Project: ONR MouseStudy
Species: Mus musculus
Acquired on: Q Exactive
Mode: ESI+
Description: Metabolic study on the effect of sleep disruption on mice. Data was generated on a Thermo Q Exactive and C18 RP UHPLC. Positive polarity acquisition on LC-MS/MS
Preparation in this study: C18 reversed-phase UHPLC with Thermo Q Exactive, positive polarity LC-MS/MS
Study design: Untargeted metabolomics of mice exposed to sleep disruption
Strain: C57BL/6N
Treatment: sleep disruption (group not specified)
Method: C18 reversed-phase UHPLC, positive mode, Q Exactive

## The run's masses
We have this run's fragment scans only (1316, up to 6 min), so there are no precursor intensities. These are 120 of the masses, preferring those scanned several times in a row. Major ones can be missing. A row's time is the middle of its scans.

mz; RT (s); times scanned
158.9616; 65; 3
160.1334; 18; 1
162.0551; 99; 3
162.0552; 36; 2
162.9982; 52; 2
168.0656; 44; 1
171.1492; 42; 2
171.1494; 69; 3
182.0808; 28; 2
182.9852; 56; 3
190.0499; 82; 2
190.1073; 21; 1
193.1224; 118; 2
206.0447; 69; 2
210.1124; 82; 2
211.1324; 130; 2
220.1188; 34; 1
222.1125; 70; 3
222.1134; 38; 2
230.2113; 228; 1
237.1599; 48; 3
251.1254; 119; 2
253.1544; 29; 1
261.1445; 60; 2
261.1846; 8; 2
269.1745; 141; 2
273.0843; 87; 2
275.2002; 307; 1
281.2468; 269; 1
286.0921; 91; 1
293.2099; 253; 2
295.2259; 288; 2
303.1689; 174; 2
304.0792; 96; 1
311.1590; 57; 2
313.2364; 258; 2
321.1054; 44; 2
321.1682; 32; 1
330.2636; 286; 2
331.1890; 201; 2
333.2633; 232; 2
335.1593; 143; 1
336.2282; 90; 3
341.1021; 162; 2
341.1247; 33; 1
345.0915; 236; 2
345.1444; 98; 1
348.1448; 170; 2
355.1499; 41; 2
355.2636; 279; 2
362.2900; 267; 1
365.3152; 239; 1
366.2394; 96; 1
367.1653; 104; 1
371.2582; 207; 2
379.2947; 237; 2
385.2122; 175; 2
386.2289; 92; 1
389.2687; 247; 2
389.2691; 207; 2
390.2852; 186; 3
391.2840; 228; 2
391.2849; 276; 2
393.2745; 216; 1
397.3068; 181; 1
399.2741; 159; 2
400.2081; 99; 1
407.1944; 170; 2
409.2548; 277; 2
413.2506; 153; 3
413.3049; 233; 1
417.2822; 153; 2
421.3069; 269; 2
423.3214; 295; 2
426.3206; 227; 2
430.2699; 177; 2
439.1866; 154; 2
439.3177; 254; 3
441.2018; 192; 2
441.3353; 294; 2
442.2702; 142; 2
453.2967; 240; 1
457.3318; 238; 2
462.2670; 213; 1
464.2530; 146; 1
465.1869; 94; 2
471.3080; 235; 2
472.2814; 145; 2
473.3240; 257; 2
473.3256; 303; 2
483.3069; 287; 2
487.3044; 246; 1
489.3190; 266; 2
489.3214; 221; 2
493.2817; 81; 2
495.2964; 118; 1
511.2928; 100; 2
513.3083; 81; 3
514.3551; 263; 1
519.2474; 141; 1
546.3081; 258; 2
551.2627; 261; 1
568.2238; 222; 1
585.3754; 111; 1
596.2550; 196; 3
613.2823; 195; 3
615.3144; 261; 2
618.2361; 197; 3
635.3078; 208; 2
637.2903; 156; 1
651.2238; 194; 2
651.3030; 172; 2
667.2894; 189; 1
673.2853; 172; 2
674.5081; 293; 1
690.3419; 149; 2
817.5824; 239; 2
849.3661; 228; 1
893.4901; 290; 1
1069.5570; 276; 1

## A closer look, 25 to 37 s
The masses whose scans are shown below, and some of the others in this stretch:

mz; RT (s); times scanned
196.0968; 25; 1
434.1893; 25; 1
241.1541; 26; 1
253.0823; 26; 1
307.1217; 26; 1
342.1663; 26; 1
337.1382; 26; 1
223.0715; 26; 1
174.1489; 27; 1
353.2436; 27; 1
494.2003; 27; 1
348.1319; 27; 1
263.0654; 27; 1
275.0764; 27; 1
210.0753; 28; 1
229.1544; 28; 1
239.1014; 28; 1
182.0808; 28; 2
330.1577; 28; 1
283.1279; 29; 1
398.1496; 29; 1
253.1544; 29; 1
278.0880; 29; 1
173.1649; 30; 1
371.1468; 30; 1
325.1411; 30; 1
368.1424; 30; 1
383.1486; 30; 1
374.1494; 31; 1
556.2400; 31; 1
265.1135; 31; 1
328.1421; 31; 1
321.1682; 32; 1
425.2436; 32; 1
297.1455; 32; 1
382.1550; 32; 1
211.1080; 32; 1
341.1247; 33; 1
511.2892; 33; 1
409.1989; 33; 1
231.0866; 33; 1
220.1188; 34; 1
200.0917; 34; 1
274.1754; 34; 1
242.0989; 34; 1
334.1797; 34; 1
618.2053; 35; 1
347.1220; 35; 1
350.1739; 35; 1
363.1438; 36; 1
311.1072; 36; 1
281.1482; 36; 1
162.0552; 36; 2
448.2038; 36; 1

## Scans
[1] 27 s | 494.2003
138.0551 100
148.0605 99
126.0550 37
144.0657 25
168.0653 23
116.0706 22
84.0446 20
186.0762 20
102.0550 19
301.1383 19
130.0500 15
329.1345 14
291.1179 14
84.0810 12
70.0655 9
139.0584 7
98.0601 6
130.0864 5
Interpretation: [M+H]+ of C19H31N3O12; a weak lead is CC(=O)NC1C(O)OC(CO)C(O)C1OC(C)C(=O)NC(C)C(=O)NC(CCC(=O)O)C(=O)O or something close to it. Estimated probability 0.58.
Fragment ions:
  70.0655 C4H8N+
  84.0446 C4H6NO+
  84.0810 C5H10N+
  98.0601 C5H8NO+
  102.0550 C4H8NO2+
  116.0706 C5H10NO2+
  126.0550 C6H8NO2+
  130.0500 C5H8NO3+
  130.0864 C6H12NO2+
  138.0551 C7H8NO2+
  144.0657 C6H10NO3+
  148.0605 C5H10NO4+
  168.0653 C8H10NO3+
  186.0762 C8H12NO4+
  291.1179 C11H19N2O7+
  301.1383 C13H21N2O6+ loss of C6H11NO6
  329.1345 C14H21N2O7+ loss of C5H11NO5

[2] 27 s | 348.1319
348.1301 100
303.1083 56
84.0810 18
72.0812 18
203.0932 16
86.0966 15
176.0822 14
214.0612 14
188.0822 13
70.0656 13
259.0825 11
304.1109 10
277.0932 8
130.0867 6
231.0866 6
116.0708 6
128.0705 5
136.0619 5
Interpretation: Low-mass fragments fit 130.0867 C6H12NO2+, 116.0708 C5H10NO2+, 86.0966 C5H12N+, 84.0810 C5H10N+, 72.0812 C4H10N+, 70.0656 C4H8N+. Commonly read as 86.0966 (leucine or isoleucine immonium), 84.0810 (lysine or pipecolate immonium), 70.0656 (proline immonium), though other structures fit.

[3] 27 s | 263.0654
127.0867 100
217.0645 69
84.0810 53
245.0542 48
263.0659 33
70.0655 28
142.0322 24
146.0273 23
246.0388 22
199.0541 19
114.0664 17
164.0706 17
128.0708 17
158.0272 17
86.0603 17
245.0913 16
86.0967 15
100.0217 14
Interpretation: Precursor loses NH3 to 246.0388, H2O to 245.0542. Low-mass fragments fit 128.0708 C6H10NO2+, 127.0867 C6H11N2O+, 86.0603 C4H8NO+, 84.0810 C5H10N+, 70.0655 C4H8N+. Commonly read as 84.0810 (lysine or pipecolate immonium), 70.0655 (proline immonium), though other structures fit.

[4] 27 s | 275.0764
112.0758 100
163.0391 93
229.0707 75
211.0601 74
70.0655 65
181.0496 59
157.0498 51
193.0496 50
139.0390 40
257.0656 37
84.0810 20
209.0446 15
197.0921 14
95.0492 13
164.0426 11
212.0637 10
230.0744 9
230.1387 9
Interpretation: Ion C10H12N4NaO4+, likely [M+Na]+ of C10H12N4O4; structure open. A better scan would help confirm this. Estimated probability 0.75.
Ranked candidates for C10H12N4O4 [M+Na]+:
  20% Deoxyinosine, O=c1[nH]cnc2c1ncn2C1CC(O)C(CO)O1
  80% not listed
Fragment ions:
  70.0655 C4H8N+
  84.0810 C5H10N+ loss of C5H2N3NaO4
  95.0492 C6H7O+ loss of C4H5N4NaO3
  112.0758 C6H10NO+ loss of C4H2N3NaO3
  139.0390 C7H7O3+ loss of C3H5N4NaO
  157.0498 C7H9O4+ loss of C3H3N4Na
  211.0601 C9H8N4NaO+ loss of CH2O2 + H2O
  229.0707 C9H10N4NaO2+ loss of CH2O2
  257.0656 C10H10N4NaO3+ loss of H2O

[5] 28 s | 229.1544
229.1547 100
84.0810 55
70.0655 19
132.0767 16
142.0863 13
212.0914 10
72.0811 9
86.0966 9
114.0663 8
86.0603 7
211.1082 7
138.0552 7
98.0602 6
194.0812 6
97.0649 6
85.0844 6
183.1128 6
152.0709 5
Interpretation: Ion formula probably C11H21N2O3+. Estimated probability 0.68.
Fragment ions:
  70.0655 C4H8N+ loss of C7H13NO3
  72.0811 C4H10N+ loss of C7H11NO3
  84.0810 C5H10N+ loss of C6H11NO3
  86.0603 C4H8NO+ loss of C7H13NO2
  86.0966 C5H12N+ loss of C6H9NO3
  97.0649 C6H9O+ loss of C5H12N2O2
  98.0602 C5H8NO+ loss of C6H13NO2
  142.0863 C7H12NO2+ loss of C4H9NO
  152.0709 C8H10NO2+
  183.1128 C9H15N2O2+ loss of C2H6O
  229.1547 precursor

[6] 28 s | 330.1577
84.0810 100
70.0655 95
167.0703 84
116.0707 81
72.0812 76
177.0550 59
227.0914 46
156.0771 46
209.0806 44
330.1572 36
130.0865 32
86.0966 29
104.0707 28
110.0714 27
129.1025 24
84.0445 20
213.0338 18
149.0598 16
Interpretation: Low-mass fragments fit 130.0865 C6H12NO2+, 129.1025 C6H13N2O+, 116.0707 C5H10NO2+, 104.0707 C4H10NO2+, 86.0966 C5H12N+, 84.0810 C5H10N+, 84.0445 C4H6NO+, 72.0812 C4H10N+, 70.0655 C4H8N+. Commonly read as 86.0966 (leucine or isoleucine immonium), 84.0810 (lysine or pipecolate immonium), 84.0445 (glutamate or glutamine fragment), though other structures fit. Formula candidates: C14H25N3O4P+ 0.15.

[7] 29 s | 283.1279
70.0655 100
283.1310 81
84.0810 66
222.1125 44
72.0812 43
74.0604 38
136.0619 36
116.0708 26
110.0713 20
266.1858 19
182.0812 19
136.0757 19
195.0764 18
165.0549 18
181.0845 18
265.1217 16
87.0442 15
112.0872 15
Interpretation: Low-mass fragments fit 116.0708 C5H10NO2+, 110.0713 C5H8N3+, 87.0442 C4H7O2+, 84.0810 C5H10N+, 74.0604 C3H8NO+, 72.0812 C4H10N+, 70.0655 C4H8N+. Commonly read as 110.0713 (histidine immonium), 84.0810 (lysine or pipecolate immonium), 70.0655 (proline immonium), though other structures fit.

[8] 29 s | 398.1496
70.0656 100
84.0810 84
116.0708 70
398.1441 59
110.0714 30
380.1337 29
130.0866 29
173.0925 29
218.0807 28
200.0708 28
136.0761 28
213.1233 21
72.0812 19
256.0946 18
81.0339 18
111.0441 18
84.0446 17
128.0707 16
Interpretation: Low-mass fragments fit 136.0761 C8H10NO+, 130.0866 C6H12NO2+, 128.0707 C6H10NO2+, 116.0708 C5H10NO2+, 84.0810 C5H10N+, 84.0446 C4H6NO+, 81.0339 C5H5O+, 72.0812 C4H10N+, 70.0656 C4H8N+. Commonly read as 136.0761 (tyrosine immonium), 84.0810 (lysine or pipecolate immonium), 84.0446 (glutamate or glutamine fragment), though other structures fit. Formula candidates: C24H20N3O3+ 0.47.

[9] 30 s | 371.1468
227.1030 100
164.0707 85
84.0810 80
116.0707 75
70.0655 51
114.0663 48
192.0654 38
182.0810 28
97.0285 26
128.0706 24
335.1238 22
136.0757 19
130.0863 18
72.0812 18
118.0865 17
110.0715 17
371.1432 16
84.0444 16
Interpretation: Ion formula probably C16H23N2O8+. Estimated probability 0.50.
Fragment ions:
  70.0655 C4H8N+
  72.0812 C4H10N+
  84.0444 C4H6NO+
  84.0810 C5H10N+
  97.0285 C5H5O2+
  116.0707 C5H10NO2+
  118.0865 C5H12NO2+
  128.0706 C6H10NO2+
  130.0863 C6H12NO2+
  136.0757 C8H10NO+
  164.0707 C9H10NO2+
  182.0810 C9H12NO3+ loss of C7H11NO5
  192.0654 C10H10NO3+ loss of C6H13NO5
  227.1030 C10H15N2O4+ loss of C6H8O4
  335.1238 C16H19N2O6+ loss of 2 H2O
  371.1432 precursor

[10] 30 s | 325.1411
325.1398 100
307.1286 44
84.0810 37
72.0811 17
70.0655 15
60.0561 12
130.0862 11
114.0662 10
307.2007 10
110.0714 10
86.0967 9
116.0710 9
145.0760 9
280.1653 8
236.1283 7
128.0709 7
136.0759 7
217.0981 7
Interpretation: Ion C15H21N2O6+, likely [M+H]+ of C15H20N2O6; structure open. A better scan would help confirm this. Estimated probability 0.75.
Fragment ions:
  70.0655 C4H8N+
  72.0811 C4H10N+
  84.0810 C5H10N+
  86.0967 C5H12N+
  116.0710 C5H10NO2+
  128.0709 C6H10NO2+ loss of C9H11NO4
  130.0862 C6H12NO2+ loss of C9H9NO4
  136.0759 C8H10NO+ loss of C7H11NO5
  145.0760 C9H9N2+ loss of C6H12O6
  217.0981 C12H13N2O2+ loss of C3H8O4
  236.1283 C13H18NO3+ loss of C2H3NO3
  307.1286 C15H19N2O5+ loss of H2O
  325.1398 precursor

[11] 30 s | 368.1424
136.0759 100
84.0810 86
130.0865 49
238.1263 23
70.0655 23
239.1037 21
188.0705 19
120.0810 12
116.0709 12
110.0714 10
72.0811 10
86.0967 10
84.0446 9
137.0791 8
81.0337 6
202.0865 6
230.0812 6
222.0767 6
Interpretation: Ion C16H22N3O7+, likely [M+H]+ of C16H21N3O7; structure open. A better scan would help confirm this. Estimated probability 0.74.
Fragment ions:
  70.0655 C4H8N+
  72.0811 C4H10N+
  81.0337 C5H5O+
  84.0446 C4H6NO+
  84.0810 C5H10N+
  86.0967 C5H12N+
  110.0714 C5H8N3+
  116.0709 C5H10NO2+
  120.0810 C8H10N+
  130.0865 C6H12NO2+
  136.0759 C8H10NO+
  188.0705 C11H10NO2+ loss of C5H12N2O5
  202.0865 C12H12NO2+ loss of C4H10N2O5
  222.0767 C11H12NO4+ loss of C5H10N2O3
  230.0812 C13H12NO3+ loss of C3H10N2O4
  239.1037 C11H15N2O4+ loss of C5H7NO3

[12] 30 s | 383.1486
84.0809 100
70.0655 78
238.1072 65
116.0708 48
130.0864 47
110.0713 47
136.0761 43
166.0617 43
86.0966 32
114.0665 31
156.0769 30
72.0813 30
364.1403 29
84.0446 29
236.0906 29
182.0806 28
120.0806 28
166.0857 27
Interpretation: Ion C14H27N2O8S+, likely [M+H]+ of C14H26N2O8S; structure open. A better scan would help confirm this. Estimated probability 0.72.
Ranked candidates for C14H26N2O8S [M+H]+:
  11% CSCCC(NCC(=O)C(O)C(O)C(O)CO)C(=O)NC(C)C(=O)O (in silico)
  89% not listed
Fragment ions:
  70.0655 C4H8N+
  72.0813 C4H10N+
  84.0446 C4H6NO+
  84.0809 C5H10N+
  86.0966 C5H12N+
  116.0708 C5H10NO2+
  120.0806 C8H10N+
  130.0864 C6H12NO2+
  136.0761 C8H10NO+
  166.0617 C9H10O3+•
  166.0857 C9H12NO2+
  182.0806 C9H12NO3+
  236.0906 C12H14NO4+
  238.1072 C12H16NO4+

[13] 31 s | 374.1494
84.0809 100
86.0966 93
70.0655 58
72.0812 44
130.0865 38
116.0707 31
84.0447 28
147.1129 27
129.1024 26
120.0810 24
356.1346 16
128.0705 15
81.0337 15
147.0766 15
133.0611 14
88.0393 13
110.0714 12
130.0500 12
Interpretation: Formula candidates: C22H20N3O3+ 0.53. Top candidate: [M+H]+ of C22H19N3O3. Under C22H20N3O3+: fragments: 147.0766 C5H11N2O3+, 133.0611 C4H9N2O3+, 130.0865 C6H12NO2+, 130.0500 C5H8NO3+, 128.0705 C6H10NO2+, 120.0810 C8H10N+, 116.0707 C5H10NO2+, 110.0714 C5H8N3+, 88.0393 C3H6NO2+, 84.0809 C5H10N+, 84.0447 C4H6NO+, 81.0337 C5H5O+, 72.0812 C4H10N+, 70.0655 C4H8N+.

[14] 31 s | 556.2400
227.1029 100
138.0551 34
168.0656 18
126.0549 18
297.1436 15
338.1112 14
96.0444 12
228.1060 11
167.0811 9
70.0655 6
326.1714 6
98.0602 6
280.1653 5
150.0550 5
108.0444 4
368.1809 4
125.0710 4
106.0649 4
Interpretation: Low-mass fragments fit 138.0551 C7H8NO2+, 98.0602 C5H8NO+, 70.0655 C4H8N+.

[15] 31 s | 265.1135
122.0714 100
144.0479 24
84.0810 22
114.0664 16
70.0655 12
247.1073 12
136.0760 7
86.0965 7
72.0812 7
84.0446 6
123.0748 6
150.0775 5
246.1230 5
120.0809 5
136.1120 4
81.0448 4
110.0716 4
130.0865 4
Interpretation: Low-mass fragments fit 136.0760 C8H10NO+, 86.0965 C5H12N+, 84.0810 C5H10N+, 84.0446 C4H6NO+, 72.0812 C4H10N+, 70.0655 C4H8N+. Commonly read as 84.0810 (lysine or pipecolate immonium), though other structures fit.

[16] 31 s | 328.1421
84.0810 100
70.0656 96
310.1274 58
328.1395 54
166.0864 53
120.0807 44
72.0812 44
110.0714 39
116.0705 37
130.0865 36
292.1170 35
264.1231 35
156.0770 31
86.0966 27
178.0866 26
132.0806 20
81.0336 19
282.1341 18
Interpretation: Low-mass fragments fit 132.0806 C9H10N+, 130.0865 C6H12NO2+, 120.0807 C8H10N+, 116.0705 C5H10NO2+, 86.0966 C5H12N+, 84.0810 C5H10N+, 81.0336 C5H5O+, 72.0812 C4H10N+, 70.0656 C4H8N+. Commonly read as 120.0807 (phenylalanine immonium), 86.0966 (leucine or isoleucine immonium), 84.0810 (lysine or pipecolate immonium), though other structures fit.

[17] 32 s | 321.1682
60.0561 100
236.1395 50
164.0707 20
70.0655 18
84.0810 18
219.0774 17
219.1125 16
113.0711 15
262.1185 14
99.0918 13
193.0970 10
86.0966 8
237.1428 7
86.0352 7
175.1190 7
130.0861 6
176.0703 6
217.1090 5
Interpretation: Low-mass fragments fit 113.0711 C5H9N2O+, 99.0918 C5H11N2+, 86.0966 C5H12N+, 84.0810 C5H10N+, 70.0655 C4H8N+. Commonly read as 84.0810 (lysine or pipecolate immonium), 70.0655 (proline immonium), though other structures fit.

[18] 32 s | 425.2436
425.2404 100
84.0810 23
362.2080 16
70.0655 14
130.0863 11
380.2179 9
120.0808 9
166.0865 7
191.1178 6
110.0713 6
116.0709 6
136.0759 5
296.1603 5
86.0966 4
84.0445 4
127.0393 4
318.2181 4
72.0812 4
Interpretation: Low-mass fragments fit 136.0759 C8H10NO+, 127.0393 C6H7O3+, 120.0808 C8H10N+, 116.0709 C5H10NO2+, 86.0966 C5H12N+, 84.0810 C5H10N+, 84.0445 C4H6NO+, 72.0812 C4H10N+, 70.0655 C4H8N+. Commonly read as 136.0759 (tyrosine immonium), 120.0808 (phenylalanine immonium), 86.0966 (leucine or isoleucine immonium), though other structures fit.

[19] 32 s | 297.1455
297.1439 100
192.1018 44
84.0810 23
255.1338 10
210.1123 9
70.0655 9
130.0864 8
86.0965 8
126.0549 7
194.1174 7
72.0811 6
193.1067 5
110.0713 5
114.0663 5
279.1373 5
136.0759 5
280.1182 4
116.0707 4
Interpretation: Ion C14H21N2O5+, likely [M+H]+ of C14H20N2O5; structure open. Estimated probability 0.85. Class: Carboxylic acids and derivatives. A better scan would help confirm this.
Ranked candidates for C14H20N2O5 [M+H]+:
  6% CC(=O)NC(CCCCn1cc(O)c(=O)cc1C)C(=O)O (in silico)
  4% CC(=O)NC(CCCCn1ccc(=O)c(O)c1C)C(=O)O (in silico)
  3% CC(=O)NC(CCCCNCC(=O)c1ccco1)C(=O)O (in silico)
  87% not listed
Fragment ions:
  70.0655 C4H8N+
  72.0811 C4H10N+
  84.0810 C5H10N+
  86.0965 C5H12N+
  116.0707 C5H10NO2+ loss of C9H11NO3
  126.0549 C6H8NO2+ loss of C8H13NO3
  130.0864 C6H12NO2+ loss of C8H9NO3
  136.0759 C8H10NO+ loss of C6H11NO4
  192.1018 C11H14NO2+ loss of C3H7NO3
  194.1174 C11H16NO2+ loss of C3H5NO3
  210.1123 C11H16NO3+ loss of C3H5NO2
  255.1338 C12H19N2O4+ loss of C2H2O
  280.1182 C14H18NO5+ loss of NH3
  297.1439 precursor

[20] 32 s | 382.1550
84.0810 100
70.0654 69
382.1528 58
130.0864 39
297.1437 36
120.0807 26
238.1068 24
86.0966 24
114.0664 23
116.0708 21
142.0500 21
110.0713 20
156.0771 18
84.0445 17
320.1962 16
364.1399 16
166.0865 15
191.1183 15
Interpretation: Low-mass fragments fit 142.0500 C6H8NO3+, 130.0864 C6H12NO2+, 120.0807 C8H10N+, 116.0708 C5H10NO2+, 86.0966 C5H12N+, 84.0810 C5H10N+, 84.0445 C4H6NO+, 70.0654 C4H8N+. Commonly read as 120.0807 (phenylalanine immonium), 86.0966 (leucine or isoleucine immonium), 84.0810 (lysine or pipecolate immonium), though other structures fit.

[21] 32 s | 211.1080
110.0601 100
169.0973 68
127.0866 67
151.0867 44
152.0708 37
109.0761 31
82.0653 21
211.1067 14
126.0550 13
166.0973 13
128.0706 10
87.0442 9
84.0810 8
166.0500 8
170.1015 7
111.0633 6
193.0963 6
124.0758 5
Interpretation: Ion C10H15N2O3+, likely [M+H]+ of C10H14N2O3; structure open. Estimated probability 0.76.
Fragment ions:
  82.0653 C5H8N+ loss of C5H7NO3
  84.0810 C5H10N+ loss of C5H5NO3
  87.0442 C4H7O2+ loss of C6H8N2O
  109.0761 C6H9N2+ loss of C4H6O3
  110.0601 C6H8NO+ loss of C4H7NO2
  124.0758 C7H10NO+ loss of C3H5NO2
  126.0550 C6H8NO2+ loss of C4H7NO
  127.0866 C6H11N2O+ loss of C4H4O2
  128.0706 C6H10NO2+ loss of C4H5NO
  151.0867 C8H11N2O+ loss of C2H4O2
  152.0708 C8H10NO2+ loss of C2H5NO
  166.0500 C8H8NO3+ loss of C2H7N
  169.0973 C8H13N2O2+ loss of C2H2O
  193.0963 C10H13N2O2+ loss of H2O
  211.1067 precursor

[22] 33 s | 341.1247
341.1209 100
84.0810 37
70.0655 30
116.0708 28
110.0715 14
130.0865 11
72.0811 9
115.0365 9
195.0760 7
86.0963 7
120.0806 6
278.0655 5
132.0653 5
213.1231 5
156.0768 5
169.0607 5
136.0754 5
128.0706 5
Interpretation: Low-mass fragments fit 169.0607 C7H9N2O3+, 156.0768 C6H10N3O2+, 132.0653 C5H10NO3+, 130.0865 C6H12NO2+, 120.0806 C8H10N+, 116.0708 C5H10NO2+, 86.0963 C5H12N+, 84.0810 C5H10N+, 72.0811 C4H10N+, 70.0655 C4H8N+. Commonly read as 120.0806 (phenylalanine immonium), 86.0963 (leucine or isoleucine immonium), 84.0810 (lysine or pipecolate immonium), though other structures fit. Formula candidates: C17H17N4O4+ 0.12.

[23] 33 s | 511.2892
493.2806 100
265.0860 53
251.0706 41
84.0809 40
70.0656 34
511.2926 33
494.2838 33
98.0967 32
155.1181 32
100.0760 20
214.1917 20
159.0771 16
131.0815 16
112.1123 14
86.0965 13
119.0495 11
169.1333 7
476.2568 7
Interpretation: Ion C28H39N4O5+, likely [M+H]+ of C28H38N4O5; structure open. Estimated probability 0.88.
Fragment ions:
  70.0656 C4H8N+
  84.0809 C5H10N+
  86.0965 C5H12N+
  98.0967 C6H12N+
  100.0760 C5H10NO+
  112.1123 C7H14N+
  119.0495 C8H7O+
  131.0815 C5H11N2O2+
  155.1181 C8H15N2O+
  159.0771 C6H11N2O3+
  169.1333 C9H17N2O+
  214.1917 C11H24N3O+
  251.0706 C16H11O3+
  265.0860 C17H13O3+
  476.2568 C28H34N3O4+ loss of H2O + NH3
  493.2806 C28H37N4O4+ loss of H2O
  511.2926 precursor

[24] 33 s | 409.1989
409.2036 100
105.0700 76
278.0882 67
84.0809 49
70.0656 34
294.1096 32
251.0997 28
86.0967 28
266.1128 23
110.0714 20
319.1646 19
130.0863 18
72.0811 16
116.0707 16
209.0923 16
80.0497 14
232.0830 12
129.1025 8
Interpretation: Low-mass fragments fit 129.1025 C6H13N2O+, 116.0707 C5H10NO2+, 105.0700 C8H9+, 86.0967 C5H12N+, 84.0809 C5H10N+, 80.0497 C5H6N+, 72.0811 C4H10N+, 70.0656 C4H8N+. Commonly read as 86.0967 (leucine or isoleucine immonium), 84.0809 (lysine or pipecolate immonium), 70.0656 (proline immonium), though other structures fit.

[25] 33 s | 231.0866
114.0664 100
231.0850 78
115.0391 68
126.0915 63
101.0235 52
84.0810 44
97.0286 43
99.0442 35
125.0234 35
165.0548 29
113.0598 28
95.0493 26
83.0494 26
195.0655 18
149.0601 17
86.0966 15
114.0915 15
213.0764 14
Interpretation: Precursor loses H2O to 213.0764, 2 H2O to 195.0655, C5H8O4 to 99.0442. Low-mass fragments fit 126.0915 C7H12NO+, 125.0234 C6H5O3+, 115.0391 C5H7O3+, 113.0598 C6H9O2+, 101.0235 C4H5O3+, 99.0442 C5H7O2+, 97.0286 C5H5O2+, 95.0493 C6H7O+, 84.0810 C5H10N+, 83.0494 C5H7O+. Commonly read as 84.0810 (lysine or pipecolate immonium), though other structures fit.

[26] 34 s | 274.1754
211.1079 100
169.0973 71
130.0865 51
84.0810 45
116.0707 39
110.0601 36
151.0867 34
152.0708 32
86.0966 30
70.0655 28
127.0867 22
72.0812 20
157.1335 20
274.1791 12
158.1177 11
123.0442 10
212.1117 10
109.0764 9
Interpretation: Ion formula probably C12H24N3O4+. Estimated probability 0.55.
Fragment ions:
  70.0655 C4H8N+
  72.0812 C4H10N+
  84.0810 C5H10N+ loss of C7H14N2O4
  86.0966 C5H12N+ loss of C7H12N2O4
  109.0764 C6H9N2+ loss of C6H15NO4
  110.0601 C6H8NO+ loss of C6H16N2O3
  116.0707 C5H10NO2+ loss of C7H14N2O2
  123.0442 C7H7O2+
  127.0867 C6H11N2O+ loss of C6H13NO3
  130.0865 C6H12NO2+ loss of C6H12N2O2
  157.1335 C8H17N2O+ loss of C4H7NO3
  158.1177 C8H16NO2+ loss of C4H8N2O2
  169.0973 C8H13N2O2+ loss of C4H11NO2
  211.1079 C10H15N2O3+
  274.1791 precursor

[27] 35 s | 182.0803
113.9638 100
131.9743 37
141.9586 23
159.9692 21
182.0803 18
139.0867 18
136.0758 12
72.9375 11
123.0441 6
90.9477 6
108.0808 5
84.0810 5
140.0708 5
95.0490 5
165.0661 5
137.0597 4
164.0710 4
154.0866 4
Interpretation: Ion formula probably C9H12NO3+. A better scan would help confirm this. Much of the strong signal is not assigned to this ion.

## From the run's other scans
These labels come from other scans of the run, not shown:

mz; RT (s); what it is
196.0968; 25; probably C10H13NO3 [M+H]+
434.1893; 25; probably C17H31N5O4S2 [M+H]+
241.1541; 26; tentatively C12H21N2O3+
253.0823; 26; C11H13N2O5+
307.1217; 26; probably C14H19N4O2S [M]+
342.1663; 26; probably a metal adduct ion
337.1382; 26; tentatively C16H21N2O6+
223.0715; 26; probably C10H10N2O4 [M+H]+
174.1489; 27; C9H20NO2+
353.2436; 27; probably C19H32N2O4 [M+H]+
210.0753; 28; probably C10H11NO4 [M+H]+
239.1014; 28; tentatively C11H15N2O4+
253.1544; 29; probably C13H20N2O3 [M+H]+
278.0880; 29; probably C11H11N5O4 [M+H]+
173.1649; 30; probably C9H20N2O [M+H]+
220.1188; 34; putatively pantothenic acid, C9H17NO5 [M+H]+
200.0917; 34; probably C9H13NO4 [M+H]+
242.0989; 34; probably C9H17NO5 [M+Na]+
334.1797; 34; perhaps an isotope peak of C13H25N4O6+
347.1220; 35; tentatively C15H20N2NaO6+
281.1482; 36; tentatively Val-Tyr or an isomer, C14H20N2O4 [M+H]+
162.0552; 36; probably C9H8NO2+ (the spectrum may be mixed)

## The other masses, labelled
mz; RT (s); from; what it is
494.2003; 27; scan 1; tentatively CC(=O)NC1C(O)OC(CO)C(O)C1OC(C)C(=O)NC(C)C(=O)NC(CCC(=O)O)C(=O)O or an isomer, C19H31N3O12 [M+H]+
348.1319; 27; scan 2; not assigned
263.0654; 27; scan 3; not assigned
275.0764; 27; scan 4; probably C10H12N4O4 [M+Na]+
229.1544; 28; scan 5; tentatively C11H21N2O3+
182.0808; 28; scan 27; tentatively C9H12NO3+ (the spectrum may be mixed)
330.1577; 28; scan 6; not assigned
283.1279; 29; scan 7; not assigned
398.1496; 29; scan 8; not assigned
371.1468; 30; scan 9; tentatively C16H23N2O8+
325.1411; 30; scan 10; probably C15H20N2O6 [M+H]+
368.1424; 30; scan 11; probably C16H21N3O7 [M+H]+
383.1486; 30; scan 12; probably C14H26N2O8S [M+H]+
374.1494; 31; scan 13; not assigned
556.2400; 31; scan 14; not assigned
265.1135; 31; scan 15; not assigned
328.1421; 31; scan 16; not assigned
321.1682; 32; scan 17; not assigned
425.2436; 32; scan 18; not assigned
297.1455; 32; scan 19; probably C14H20N2O5 [M+H]+
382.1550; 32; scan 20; not assigned
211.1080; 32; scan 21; probably C10H14N2O3 [M+H]+
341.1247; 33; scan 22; not assigned
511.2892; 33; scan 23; probably C28H38N4O5 [M+H]+
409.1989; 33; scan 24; not assigned
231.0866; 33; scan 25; not assigned
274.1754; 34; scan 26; tentatively C12H24N3O4+
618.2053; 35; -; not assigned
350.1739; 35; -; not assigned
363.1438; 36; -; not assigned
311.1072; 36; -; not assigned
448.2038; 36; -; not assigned